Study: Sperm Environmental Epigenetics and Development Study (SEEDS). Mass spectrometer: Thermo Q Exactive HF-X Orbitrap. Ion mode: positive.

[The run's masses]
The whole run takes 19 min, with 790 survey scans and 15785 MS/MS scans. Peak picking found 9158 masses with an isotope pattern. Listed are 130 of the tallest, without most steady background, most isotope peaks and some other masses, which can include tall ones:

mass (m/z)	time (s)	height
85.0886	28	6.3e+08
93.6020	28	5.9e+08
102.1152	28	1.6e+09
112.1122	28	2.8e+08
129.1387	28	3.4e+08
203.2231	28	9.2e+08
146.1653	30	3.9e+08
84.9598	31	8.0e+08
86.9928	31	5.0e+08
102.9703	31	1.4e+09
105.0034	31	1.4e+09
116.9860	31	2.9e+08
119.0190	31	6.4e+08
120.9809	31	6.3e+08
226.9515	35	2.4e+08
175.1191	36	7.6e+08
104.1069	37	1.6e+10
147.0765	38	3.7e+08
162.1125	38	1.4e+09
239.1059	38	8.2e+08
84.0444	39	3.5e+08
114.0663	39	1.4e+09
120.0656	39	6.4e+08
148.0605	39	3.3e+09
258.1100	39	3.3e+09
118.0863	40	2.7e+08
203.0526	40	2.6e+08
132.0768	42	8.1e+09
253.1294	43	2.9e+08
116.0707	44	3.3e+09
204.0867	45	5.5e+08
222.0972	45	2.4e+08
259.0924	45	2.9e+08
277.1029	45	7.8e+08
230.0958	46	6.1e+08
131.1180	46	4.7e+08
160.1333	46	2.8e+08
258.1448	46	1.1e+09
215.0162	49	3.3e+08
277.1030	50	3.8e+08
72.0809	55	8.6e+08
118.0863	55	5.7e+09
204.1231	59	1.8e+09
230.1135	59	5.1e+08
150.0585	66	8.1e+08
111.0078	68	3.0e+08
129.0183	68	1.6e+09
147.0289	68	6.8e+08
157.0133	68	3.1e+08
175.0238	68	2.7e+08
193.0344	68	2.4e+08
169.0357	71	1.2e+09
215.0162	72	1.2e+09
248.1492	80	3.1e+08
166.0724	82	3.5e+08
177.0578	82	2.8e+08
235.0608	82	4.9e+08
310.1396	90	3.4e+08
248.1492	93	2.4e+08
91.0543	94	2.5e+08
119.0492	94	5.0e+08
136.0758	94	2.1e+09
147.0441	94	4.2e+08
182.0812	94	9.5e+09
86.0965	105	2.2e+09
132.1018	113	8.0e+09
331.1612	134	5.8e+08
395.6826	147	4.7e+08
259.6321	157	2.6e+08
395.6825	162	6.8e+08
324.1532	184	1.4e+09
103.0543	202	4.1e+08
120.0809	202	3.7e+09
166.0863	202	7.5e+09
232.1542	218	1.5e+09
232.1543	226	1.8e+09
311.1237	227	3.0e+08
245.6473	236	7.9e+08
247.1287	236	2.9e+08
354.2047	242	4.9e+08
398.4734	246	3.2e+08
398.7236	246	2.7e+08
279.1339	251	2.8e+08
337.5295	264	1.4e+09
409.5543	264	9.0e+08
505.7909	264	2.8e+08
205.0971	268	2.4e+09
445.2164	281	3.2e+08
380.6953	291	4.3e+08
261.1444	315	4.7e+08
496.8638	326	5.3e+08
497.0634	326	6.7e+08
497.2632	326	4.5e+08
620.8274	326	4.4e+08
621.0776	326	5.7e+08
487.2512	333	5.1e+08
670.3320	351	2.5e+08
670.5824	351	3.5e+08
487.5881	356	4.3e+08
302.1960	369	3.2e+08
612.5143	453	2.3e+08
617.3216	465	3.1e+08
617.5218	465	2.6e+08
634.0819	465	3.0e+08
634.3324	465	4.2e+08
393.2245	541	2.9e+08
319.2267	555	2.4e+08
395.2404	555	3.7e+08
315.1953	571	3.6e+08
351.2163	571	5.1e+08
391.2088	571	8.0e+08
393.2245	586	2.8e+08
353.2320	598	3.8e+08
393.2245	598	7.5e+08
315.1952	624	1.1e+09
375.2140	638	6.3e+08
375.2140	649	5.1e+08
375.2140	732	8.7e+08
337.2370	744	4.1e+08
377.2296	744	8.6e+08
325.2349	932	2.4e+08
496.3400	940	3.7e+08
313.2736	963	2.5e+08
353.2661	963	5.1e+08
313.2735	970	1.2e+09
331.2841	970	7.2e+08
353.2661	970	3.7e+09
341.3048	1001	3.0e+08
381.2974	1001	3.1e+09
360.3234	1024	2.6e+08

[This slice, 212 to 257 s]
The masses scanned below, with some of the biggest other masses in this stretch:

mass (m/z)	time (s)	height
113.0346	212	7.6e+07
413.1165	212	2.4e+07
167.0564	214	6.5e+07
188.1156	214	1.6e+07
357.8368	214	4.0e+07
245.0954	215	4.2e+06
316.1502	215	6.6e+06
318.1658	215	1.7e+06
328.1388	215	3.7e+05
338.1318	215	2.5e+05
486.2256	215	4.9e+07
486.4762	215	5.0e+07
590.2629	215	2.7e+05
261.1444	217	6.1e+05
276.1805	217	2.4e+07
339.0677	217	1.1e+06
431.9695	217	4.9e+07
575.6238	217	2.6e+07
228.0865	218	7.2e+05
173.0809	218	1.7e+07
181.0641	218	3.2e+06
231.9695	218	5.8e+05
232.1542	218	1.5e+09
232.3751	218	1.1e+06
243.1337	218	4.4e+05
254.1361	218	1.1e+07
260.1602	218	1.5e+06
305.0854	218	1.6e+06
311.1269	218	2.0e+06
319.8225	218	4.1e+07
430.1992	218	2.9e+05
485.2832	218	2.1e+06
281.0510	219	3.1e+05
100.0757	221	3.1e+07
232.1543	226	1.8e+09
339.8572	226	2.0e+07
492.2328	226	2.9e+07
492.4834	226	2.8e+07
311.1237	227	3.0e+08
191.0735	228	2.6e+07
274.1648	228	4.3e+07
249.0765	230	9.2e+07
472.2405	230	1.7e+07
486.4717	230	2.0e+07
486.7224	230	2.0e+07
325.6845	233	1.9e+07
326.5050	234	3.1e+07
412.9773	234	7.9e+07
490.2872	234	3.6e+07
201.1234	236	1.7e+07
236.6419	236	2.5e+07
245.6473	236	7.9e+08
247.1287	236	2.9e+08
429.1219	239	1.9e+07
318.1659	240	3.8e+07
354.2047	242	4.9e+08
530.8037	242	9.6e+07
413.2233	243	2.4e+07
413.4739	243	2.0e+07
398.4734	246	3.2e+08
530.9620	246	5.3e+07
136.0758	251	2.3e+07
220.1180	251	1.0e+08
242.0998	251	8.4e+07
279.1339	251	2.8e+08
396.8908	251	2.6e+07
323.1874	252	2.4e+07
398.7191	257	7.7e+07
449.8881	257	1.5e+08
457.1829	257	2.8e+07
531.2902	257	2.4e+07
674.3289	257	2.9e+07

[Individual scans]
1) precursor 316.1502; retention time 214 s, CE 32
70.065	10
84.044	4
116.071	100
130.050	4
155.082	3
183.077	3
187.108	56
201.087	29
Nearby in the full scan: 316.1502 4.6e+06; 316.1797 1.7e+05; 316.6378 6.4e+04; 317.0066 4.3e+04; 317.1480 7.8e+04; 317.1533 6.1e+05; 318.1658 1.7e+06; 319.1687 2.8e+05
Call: Likely formula C13H21N3O6 ([M+H]+, ion C13H22N3O6+). Likely class: Carboxylic acids and derivatives.
Fragment ions: 201.087: C8H13N2O4+; 187.108: C8H15N2O3+; 130.050: C5H8NO3+; 116.071: C5H10NO2+; 84.044: C4H6NO+; 70.065: C4H8N+
Candidates for C13H21N3O6 [M+H]+, with the chance of each: 0.21 CC(NC(=O)CCC(N)C(=O)O)C(=O)N1CCCC1C(=O)O (in silico); 0.06 Glu-Ala-Pro, CC(NC(=O)C(N)CCC(=O)O)C(=O)N1CCCC1C(=O)O; 0.73 other

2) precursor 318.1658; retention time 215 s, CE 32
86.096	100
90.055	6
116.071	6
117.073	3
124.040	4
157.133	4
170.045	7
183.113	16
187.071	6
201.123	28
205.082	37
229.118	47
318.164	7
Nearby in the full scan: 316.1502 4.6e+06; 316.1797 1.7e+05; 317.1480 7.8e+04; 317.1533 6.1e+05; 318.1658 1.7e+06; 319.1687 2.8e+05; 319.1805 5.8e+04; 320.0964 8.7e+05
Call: [M+H]+ of C13H23N3O6; a weak lead is Ile-Asp-Ala, CCC(C)C(N)C(=O)NC(CC(=O)O)C(=O)NC(C)C(=O)O or something close to it. Likely class: Polypeptides.
Fragment ions: 318.164: precursor; 229.118: C10H17N2O4+; 205.082: C7H13N2O5+; 201.123: C9H17N2O3+; 187.071: C7H11N2O4+; 183.113: C9H15N2O2+; 170.045: C7H8NO4+; 116.071: C5H10NO2+; 90.055: C3H8NO2+; 86.096: C5H12N+
Candidates for C13H23N3O6 [M+H]+, with the chance of each: 0.34 Ile-Asp-Ala, CCC(C)C(N)C(=O)NC(CC(=O)O)C(=O)NC(C)C(=O)O; 0.09 Leu-Asp-Ala, CC(C)CC(N)C(=O)NC(CC(=O)O)C(=O)NC(C)C(=O)O; 0.57 other

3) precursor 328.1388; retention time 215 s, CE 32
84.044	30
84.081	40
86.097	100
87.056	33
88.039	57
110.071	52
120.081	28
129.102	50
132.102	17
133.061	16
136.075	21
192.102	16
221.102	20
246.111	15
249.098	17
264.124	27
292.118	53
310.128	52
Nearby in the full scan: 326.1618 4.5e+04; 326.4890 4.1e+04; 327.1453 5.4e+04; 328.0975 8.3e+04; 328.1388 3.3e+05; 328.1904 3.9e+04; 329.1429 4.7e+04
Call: Likely formula C15H21NO7 ([M+H]+, ion C15H22NO7+).
Fragment ions: 310.128: C15H20NO6+; 292.118: C15H18NO5+; 249.098: C10H17O7+; 221.102: C9H17O6+; 192.102: C11H14NO2+; 136.075: C8H10NO+; 132.102: C6H14NO2+; 120.081: C8H10N+; 88.039: C3H6NO2+; 86.097: C5H12N+; 84.081: C5H10N+; 84.044: C4H6NO+

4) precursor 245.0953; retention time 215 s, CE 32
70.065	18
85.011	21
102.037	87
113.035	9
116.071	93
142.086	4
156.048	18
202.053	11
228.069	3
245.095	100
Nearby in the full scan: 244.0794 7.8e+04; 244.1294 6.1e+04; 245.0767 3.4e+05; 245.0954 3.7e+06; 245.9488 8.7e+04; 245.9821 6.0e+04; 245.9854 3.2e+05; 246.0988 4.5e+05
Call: Likely formula C10H16N2O3S ([M+H]+, ion C10H17N2O3S+). Likely class: Carboxylic acids and derivatives.
Fragment ions: 245.095: precursor; 202.053: C8H12NO3S+; 156.048: C7H10NOS+; 142.086: C7H12NO2+; 116.071: C5H10NO2+; 113.035: C4H5N2O2+; 102.037: C4H8NS+; 85.011: C4H5S+; 70.065: C4H8N+

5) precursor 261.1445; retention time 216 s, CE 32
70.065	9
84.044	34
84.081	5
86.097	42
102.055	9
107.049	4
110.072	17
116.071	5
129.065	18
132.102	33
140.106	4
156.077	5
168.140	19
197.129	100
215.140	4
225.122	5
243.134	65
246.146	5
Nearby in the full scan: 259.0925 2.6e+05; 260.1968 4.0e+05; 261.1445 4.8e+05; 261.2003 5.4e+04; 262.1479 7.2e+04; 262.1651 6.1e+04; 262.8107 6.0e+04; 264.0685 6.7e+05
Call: [M+H]+ of C11H20N2O5; a weak lead is Glu-Leu, CC(C)CC(NC(=O)C(N)CCC(=O)O)C(=O)O or something close to it. Likely class: Carboxylic acids and derivatives.
Fragment ions: 243.134: C11H19N2O4+; 197.129: C10H17N2O2+; 132.102: C6H14NO2+; 129.065: C5H9N2O2+; 116.071: C5H10NO2+; 107.049: C7H7O+; 102.055: C4H8NO2+; 86.097: C5H12N+; 84.081: C5H10N+; 84.044: C4H6NO+; 70.065: C4H8N+

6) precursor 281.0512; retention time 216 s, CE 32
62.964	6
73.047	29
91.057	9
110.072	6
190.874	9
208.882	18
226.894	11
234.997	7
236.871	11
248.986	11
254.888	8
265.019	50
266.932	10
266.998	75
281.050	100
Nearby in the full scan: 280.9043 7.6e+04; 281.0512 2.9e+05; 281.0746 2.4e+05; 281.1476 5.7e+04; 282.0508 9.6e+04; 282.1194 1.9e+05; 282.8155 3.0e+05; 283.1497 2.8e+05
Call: Reads as siloxane background ion. The spectrum may be mixed.

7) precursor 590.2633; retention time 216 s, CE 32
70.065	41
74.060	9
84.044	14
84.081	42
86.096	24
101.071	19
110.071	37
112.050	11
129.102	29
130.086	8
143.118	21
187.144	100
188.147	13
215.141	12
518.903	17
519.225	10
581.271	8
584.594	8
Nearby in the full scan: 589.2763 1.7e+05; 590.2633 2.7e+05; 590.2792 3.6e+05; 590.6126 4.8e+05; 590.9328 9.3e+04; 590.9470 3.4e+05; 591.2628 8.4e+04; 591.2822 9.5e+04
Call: Small ions: 143.118 C7H15N2O+, 130.086 C6H12NO2+, 129.102 C6H13N2O+, 112.050 C4H6N3O+, 110.071 C5H8N3+, 101.071 C4H9N2O+, 86.096 C5H12N+, 84.081 C5H10N+, 84.044 C4H6NO+, 74.060 C3H8NO+, 70.065 C4H8N+. The spectrum may be mixed.

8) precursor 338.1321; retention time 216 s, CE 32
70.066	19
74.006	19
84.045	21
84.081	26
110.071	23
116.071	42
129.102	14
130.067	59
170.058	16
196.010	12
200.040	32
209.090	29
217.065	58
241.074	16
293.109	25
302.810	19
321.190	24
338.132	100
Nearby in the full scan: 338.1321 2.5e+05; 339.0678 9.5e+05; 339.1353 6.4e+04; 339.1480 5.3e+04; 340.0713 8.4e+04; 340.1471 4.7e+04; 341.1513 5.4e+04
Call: Appears at about the same time as scan 1, and together they fit one molecule, C13H21N3O6, as [M+H]+ there and [M+Na]+ here. The ion is then C13H21N3NaO6+.

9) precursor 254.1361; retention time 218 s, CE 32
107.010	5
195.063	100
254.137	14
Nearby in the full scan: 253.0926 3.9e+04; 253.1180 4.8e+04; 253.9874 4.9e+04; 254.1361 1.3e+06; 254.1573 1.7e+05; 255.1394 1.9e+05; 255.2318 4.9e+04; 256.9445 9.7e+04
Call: Likely formula C11H21NO4 ([M+Na]+, ion C11H21NNaO4+).
Fragment ions: 254.137: precursor; 195.063: C8H12NaO4+; 107.010: C4H4NaO2+

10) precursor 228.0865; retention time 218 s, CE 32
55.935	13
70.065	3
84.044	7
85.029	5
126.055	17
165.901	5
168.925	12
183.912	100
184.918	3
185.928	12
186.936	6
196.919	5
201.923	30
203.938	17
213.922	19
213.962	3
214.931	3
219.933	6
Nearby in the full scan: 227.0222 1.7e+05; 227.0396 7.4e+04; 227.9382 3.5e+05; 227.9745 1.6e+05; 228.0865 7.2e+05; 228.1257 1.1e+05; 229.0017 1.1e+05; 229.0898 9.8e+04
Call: Small ions: 126.055 C6H8NO2+, 84.044 C4H6NO+. The spectrum may be mixed.

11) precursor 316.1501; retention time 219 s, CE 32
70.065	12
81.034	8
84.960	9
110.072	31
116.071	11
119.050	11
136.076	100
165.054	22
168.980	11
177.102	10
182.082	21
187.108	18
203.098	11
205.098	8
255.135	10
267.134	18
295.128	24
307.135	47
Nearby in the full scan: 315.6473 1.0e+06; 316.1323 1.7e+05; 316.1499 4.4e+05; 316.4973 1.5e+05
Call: Best ion formula, uncertain: C13H22N3O6+. Likely class: Carboxylic acids and derivatives. The spectrum may be mixed.
Fragment ions: 255.135: C12H19N2O4+; 205.098: C11H13N2O2+; 187.108: C8H15N2O3+; 182.082: C9H12NO3+; 177.102: C10H13N2O+; 165.054: C9H9O3+; 136.076: C8H10NO+; 119.050: C8H7O+; 116.071: C5H10NO2+; 110.072: C5H8N3+; 81.034: C5H5O+; 70.065: C4H8N+

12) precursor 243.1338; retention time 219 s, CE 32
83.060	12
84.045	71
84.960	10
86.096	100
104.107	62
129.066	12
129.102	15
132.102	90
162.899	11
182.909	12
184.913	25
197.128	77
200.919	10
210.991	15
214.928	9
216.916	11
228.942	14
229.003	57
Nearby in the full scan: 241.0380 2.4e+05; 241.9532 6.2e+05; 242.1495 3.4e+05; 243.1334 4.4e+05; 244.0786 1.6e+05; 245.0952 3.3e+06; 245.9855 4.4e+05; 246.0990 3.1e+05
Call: Elutes with scan 5, and together they fit one molecule, C11H20N2O5, as [M+H]+ there and [M+H-H2O]+ here. That would make the ion C11H19N2O4+.
Fragment ions: 132.102: C6H14NO2+; 129.102: C6H13N2O+; 129.066: C5H9N2O2+; 104.107: C5H14NO+; 86.096: C5H12N+; 84.045: C4H6NO+; 83.060: C4H7N2+
Candidates for C11H18N2O4 [M+H]+, with the chance of each: 0.14 Pyroglutamylleucine, CC(C)CC(NC(=O)C1CCC(=O)N1)C(=O)O; 0.08 PyroglutamylIsoleucine, CCC(C)C(NC(=O)C1CCC(=O)N1)C(=O)O; 0.03 CC=C(NC=O)C(=O)NC(CC(C)C)C(=O)O (in silico); 0.75 other

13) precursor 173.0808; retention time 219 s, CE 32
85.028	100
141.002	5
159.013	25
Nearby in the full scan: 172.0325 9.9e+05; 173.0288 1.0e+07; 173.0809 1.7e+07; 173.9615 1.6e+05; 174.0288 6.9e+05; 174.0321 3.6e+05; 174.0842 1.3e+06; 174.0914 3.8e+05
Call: Composition C8H13O4+; not identified further. May be an in-source fragment.
Fragment ions: 85.028: C4H5O2+

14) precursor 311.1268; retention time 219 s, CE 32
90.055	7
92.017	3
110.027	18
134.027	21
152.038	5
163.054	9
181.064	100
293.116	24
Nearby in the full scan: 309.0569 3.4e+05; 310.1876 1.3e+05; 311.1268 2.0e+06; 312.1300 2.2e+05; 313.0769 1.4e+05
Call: Likely formula C11H22N2O6S ([M+H]+, ion C11H23N2O6S+). Likely class: Carboxylic acids and derivatives.
Fragment ions: 293.116: C11H21N2O5S+; 181.064: C5H13N2O3S+; 163.054: C5H11N2O2S+; 152.038: C4H10NO3S+; 134.027: C4H8NO2S+; 110.027: C2H8NO2S+; 90.055: C3H8NO2+
Candidates for C11H22N2O6S [M+H]+, with the chance of each: 0.20 CC(C)(CO)C(O)C(=O)NCCC(=O)NCCS(=O)O (in silico); 0.80 other

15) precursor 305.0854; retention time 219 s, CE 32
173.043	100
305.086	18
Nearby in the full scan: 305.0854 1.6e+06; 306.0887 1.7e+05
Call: Likely formula C11H14N4O5 ([M+Na]+, ion C11H14N4NaO5+). A better scan would help confirm this.
Fragment ions: 305.086: precursor; 173.043: C6H6N4NaO+

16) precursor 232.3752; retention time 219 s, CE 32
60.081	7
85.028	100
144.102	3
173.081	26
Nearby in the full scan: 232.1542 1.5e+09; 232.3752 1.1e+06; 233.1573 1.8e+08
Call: Unknown. The spectrum may be mixed.

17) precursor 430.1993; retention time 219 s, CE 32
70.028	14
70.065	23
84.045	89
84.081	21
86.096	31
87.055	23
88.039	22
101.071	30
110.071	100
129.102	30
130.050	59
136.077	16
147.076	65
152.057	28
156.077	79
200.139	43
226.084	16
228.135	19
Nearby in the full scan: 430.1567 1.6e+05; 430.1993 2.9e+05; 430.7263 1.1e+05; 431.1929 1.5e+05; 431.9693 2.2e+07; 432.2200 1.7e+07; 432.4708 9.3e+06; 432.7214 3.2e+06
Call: Small ions: 156.077 C6H10N3O2+, 130.050 C5H8NO3+, 110.071 C5H8N3+, 101.071 C4H9N2O+, 88.039 C3H6NO2+, 86.096 C5H12N+, 84.081 C5H10N+, 84.045 C4H6NO+, 70.065 C4H8N+, 70.028 C3H4NO+.

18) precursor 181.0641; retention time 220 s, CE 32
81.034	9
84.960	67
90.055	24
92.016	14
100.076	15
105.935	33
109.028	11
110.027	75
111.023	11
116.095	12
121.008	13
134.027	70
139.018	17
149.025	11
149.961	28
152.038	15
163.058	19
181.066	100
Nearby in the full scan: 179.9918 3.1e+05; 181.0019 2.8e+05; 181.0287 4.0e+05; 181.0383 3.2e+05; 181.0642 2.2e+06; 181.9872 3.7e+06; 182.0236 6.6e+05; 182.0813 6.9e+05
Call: Comes out with scan 14, whose fragments include this mass, so it may be a piece formed before the scan. Going by this scan only: Precursor loses C3H6 to 139.018. Small ions: 100.076 C5H10NO+, 90.055 C3H8NO2+, 81.034 C5H5O+.

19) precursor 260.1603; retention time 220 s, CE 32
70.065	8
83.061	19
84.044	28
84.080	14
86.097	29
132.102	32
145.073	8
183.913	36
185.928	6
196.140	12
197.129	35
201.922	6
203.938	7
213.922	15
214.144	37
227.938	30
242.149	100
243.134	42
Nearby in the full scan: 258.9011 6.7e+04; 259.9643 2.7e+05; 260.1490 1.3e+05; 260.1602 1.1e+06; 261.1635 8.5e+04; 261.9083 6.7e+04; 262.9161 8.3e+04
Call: Likely formula C11H21N3O4 ([M+H]+, ion C11H22N3O4+). Likely class: Carboxylic acids and derivatives.
Fragment ions: 243.134: C11H19N2O4+; 242.149: C11H20N3O3+; 197.129: C10H17N2O2+; 132.102: C6H14NO2+; 86.097: C5H12N+; 84.080: C5H10N+; 84.044: C4H6NO+; 83.061: C4H7N2+; 70.065: C4H8N+
Candidates for C11H21N3O4 [M+H]+, with the chance of each: 0.15 Gln-Leu, CC(C)CC(NC(=O)C(N)CCC(N)=O)C(=O)O; 0.85 other

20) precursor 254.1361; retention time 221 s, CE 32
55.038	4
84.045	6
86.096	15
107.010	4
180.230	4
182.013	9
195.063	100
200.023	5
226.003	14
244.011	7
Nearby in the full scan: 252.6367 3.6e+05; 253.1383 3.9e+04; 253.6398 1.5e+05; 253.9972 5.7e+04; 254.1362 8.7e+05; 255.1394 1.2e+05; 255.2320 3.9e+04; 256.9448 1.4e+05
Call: Best ion formula, uncertain: C11H21NNaO4+.
Fragment ions: 195.063: C8H12NaO4+; 107.010: C4H4NaO2+; 86.096: C5H12N+; 84.045: C4H6NO+

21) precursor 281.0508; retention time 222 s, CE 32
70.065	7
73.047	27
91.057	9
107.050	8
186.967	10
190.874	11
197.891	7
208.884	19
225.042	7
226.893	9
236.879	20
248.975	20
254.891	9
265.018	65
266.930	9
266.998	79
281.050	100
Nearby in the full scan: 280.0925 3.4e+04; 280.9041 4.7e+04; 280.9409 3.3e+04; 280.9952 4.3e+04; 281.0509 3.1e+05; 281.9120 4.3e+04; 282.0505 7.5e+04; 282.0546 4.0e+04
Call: Reads as siloxane background ion.

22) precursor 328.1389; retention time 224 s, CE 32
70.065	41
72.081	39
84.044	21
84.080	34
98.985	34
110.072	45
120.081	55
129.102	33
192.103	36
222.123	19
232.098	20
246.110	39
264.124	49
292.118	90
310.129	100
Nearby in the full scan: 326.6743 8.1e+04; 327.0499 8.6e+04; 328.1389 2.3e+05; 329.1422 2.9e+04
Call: [M+H]+ of C15H21NO7; a weak lead is O=CC(NC(Cc1ccccc1)C(=O)O)C(O)C(O)C(O)CO or something close to it.
Fragment ions: 310.129: C15H20NO6+; 292.118: C15H18NO5+; 232.098: C13H14NO3+; 192.103: C11H14NO2+; 120.081: C8H10N+; 84.080: C5H10N+; 84.044: C4H6NO+; 72.081: C4H10N+; 70.065: C4H8N+
Candidates for C15H21NO7 [M+H]+, with the chance of each: 0.19 O=CC(NC(Cc1ccccc1)C(=O)O)C(O)C(O)C(O)CO; 0.07 2-amino-5,6,7,8,9-pentahydroxy-1-phenylnonane-3,4-dione, NC(Cc1ccccc1)C(=O)C(=O)C(O)C(O)C(O)C(O)CO; 0.07 NC(Cc1ccccc1)C(=O)OCC(O)C(O)C(O)C(O)C=O; 0.05 NC(Cc1ccccc1)C(=O)OC(C=O)C(O)C(O)C(O)CO; 0.04 NC(Cc1ccccc1)C(=O)OCC1OC(O)C(O)C(O)C1O; 0.58 other

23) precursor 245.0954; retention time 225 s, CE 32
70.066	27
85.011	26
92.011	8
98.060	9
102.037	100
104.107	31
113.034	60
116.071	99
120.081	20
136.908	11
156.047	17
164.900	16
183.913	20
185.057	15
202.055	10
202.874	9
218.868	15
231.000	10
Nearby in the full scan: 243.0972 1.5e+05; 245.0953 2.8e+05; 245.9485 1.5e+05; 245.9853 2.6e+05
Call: Formula candidates: C10H17N2O3S+ 0.62. The first would be C10H16N2O3S as [M+H]+. If C10H17N2O3S+: assigned product ions: 156.047 C7H10NOS+, 120.081 C8H10N+, 116.071 C5H10NO2+, 113.034 C4H5N2O2+, 104.107 C5H14NO+, 102.037 C4H8NS+, 98.060 C5H8NO+, 85.011 C4H5S+, 70.066 C4H8N+.

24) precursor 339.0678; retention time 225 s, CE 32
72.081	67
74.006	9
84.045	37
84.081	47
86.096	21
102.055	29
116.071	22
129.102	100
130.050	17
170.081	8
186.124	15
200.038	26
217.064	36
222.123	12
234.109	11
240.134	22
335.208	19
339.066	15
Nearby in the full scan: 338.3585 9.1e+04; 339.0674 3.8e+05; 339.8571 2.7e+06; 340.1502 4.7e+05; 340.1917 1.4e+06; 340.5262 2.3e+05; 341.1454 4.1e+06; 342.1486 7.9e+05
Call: Likely formula C11H18N2O6S2 ([M+H]+, ion C11H19N2O6S2+). Likely class: Carboxylic acids and derivatives. A better scan would help confirm this.
Fragment ions: 339.066: precursor; 217.064: C8H13N2O3S+; 200.038: C8H10NO3S+; 170.081: C8H12NO3+; 130.050: C5H8NO3+; 129.102: C6H13N2O+; 116.071: C5H10NO2+; 102.055: C4H8NO2+; 86.096: C5H12N+; 84.081: C5H10N+; 84.045: C4H6NO+; 74.006: C2H4NS+; 72.081: C4H10N+
Candidates for C11H18N2O6S2 [M+H]+, with the chance of each: 0.15 NC(CSSCC(O)C(=O)O)C(=O)N1CCCC1C(=O)O (in silico); 0.85 other

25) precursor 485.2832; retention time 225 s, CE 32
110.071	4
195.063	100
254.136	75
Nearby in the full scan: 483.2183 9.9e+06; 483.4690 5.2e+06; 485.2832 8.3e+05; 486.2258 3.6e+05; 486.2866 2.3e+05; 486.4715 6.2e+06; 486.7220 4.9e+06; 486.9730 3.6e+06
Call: Appears at about the same time as scan 9, and together they fit one molecule, C11H21NO4, as [M+Na]+ there and [2M+Na]+ here. So this ion is probably C22H42N2NaO8+.
Fragment ions: 254.136: C11H21NNaO4+; 195.063: C8H12NaO4+

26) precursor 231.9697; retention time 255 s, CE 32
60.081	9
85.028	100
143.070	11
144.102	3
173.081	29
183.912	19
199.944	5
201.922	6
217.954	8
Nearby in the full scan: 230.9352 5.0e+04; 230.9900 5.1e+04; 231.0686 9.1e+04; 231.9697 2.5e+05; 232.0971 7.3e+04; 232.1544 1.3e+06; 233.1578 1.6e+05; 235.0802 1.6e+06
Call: Reads as inorganic or metal-containing ion. A better scan would help confirm this. The spectrum may be mixed.

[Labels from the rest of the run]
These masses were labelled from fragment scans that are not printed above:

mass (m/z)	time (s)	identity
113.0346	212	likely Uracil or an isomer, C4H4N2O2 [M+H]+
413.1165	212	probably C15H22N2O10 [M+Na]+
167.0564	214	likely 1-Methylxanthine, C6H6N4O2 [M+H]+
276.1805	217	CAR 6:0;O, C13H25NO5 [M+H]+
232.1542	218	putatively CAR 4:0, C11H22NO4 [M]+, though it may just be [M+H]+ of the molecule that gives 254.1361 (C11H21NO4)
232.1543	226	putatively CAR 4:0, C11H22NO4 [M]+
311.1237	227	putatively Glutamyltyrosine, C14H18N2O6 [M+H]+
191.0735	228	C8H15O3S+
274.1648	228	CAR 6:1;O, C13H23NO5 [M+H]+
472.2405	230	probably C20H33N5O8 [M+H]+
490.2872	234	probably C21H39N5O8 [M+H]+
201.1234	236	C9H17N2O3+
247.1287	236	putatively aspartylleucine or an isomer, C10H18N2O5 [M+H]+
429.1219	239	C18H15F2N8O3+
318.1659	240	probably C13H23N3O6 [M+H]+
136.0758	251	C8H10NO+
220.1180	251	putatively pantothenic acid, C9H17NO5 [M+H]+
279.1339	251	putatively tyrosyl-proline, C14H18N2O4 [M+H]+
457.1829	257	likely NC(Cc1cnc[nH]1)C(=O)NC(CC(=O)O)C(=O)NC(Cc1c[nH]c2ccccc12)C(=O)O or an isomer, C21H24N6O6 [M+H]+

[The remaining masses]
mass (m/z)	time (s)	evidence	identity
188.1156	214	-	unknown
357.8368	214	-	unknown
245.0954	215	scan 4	probably C10H16N2O3S [M+H]+
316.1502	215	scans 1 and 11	probably C13H21N3O6 [M+H]+
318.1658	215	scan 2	tentatively Ile-Asp-Ala or an isomer, C13H23N3O6 [M+H]+
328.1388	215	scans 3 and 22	tentatively O=CC(NC(Cc1ccccc1)C(=O)O)C(O)C(O)C(O)CO or an isomer, C15H21NO7 [M+H]+
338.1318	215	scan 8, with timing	probably [M+Na]+ of the molecule that gives 316.1502 (C13H21N3O6)
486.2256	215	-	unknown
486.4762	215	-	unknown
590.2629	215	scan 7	unknown
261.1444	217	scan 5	tentatively Glu-Leu or an isomer, C11H20N2O5 [M+H]+
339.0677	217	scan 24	probably C11H18N2O6S2 [M+H]+
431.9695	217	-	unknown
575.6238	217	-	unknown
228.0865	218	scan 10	unknown
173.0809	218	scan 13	C8H13O4+
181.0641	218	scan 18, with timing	probably an in-source fragment of the molecule that gives 311.1269 (C11H22N2O6S)
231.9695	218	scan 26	probably an inorganic or metal-containing ion
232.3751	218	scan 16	unknown
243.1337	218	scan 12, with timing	probably [M+H-H2O]+ of the molecule that gives 261.1444 (tentatively Glu-Leu or an isomer)
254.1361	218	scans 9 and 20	probably C11H21NO4 [M+Na]+
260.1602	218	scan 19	probably C11H21N3O4 [M+H]+
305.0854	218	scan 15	probably C11H14N4O5 [M+Na]+
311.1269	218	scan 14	probably C11H22N2O6S [M+H]+
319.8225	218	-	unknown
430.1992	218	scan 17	unknown
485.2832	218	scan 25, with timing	probably [2M+Na]+ of the molecule that gives 254.1361 (C11H21NO4)
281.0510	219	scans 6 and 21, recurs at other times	probably a siloxane background ion (perhaps background, or a peak's tail)
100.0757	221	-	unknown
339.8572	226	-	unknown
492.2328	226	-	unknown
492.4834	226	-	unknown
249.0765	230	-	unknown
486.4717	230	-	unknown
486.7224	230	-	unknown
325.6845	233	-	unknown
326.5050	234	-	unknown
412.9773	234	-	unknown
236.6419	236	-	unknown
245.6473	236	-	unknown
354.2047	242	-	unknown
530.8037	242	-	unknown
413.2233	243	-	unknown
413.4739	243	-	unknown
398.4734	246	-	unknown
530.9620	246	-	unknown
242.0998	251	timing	probably [M+Na]+ of the molecule that gives 220.1180 (putatively pantothenic acid)
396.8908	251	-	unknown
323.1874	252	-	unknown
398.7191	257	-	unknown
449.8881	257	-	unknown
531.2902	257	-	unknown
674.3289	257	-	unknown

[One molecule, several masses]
- At 215 s, 2 masses probably come from one molecule, C13H21N3O6: 316.1502 [M+H]+ and 338.1318 [M+Na]+.
- At 217 s, 2 masses probably come from one molecule, tentatively Glu-Leu or an isomer (C11H20N2O5): 261.1444 [M+H]+ and 243.1337 [M+H-H2O]+.
- At 218 s, 2 masses probably come from one molecule, C11H21NO4: 254.1361 [M+Na]+ and 485.2832 [2M+Na]+.
- At 218 s, 2 masses probably come from one molecule, C11H22N2O6S: 311.1269 [M+H]+ and 181.0641 fragment.
- At 251 s, 2 masses probably come from one molecule, putatively pantothenic acid (C9H17NO5): 220.1180 [M+H]+ and 242.0998 [M+Na]+.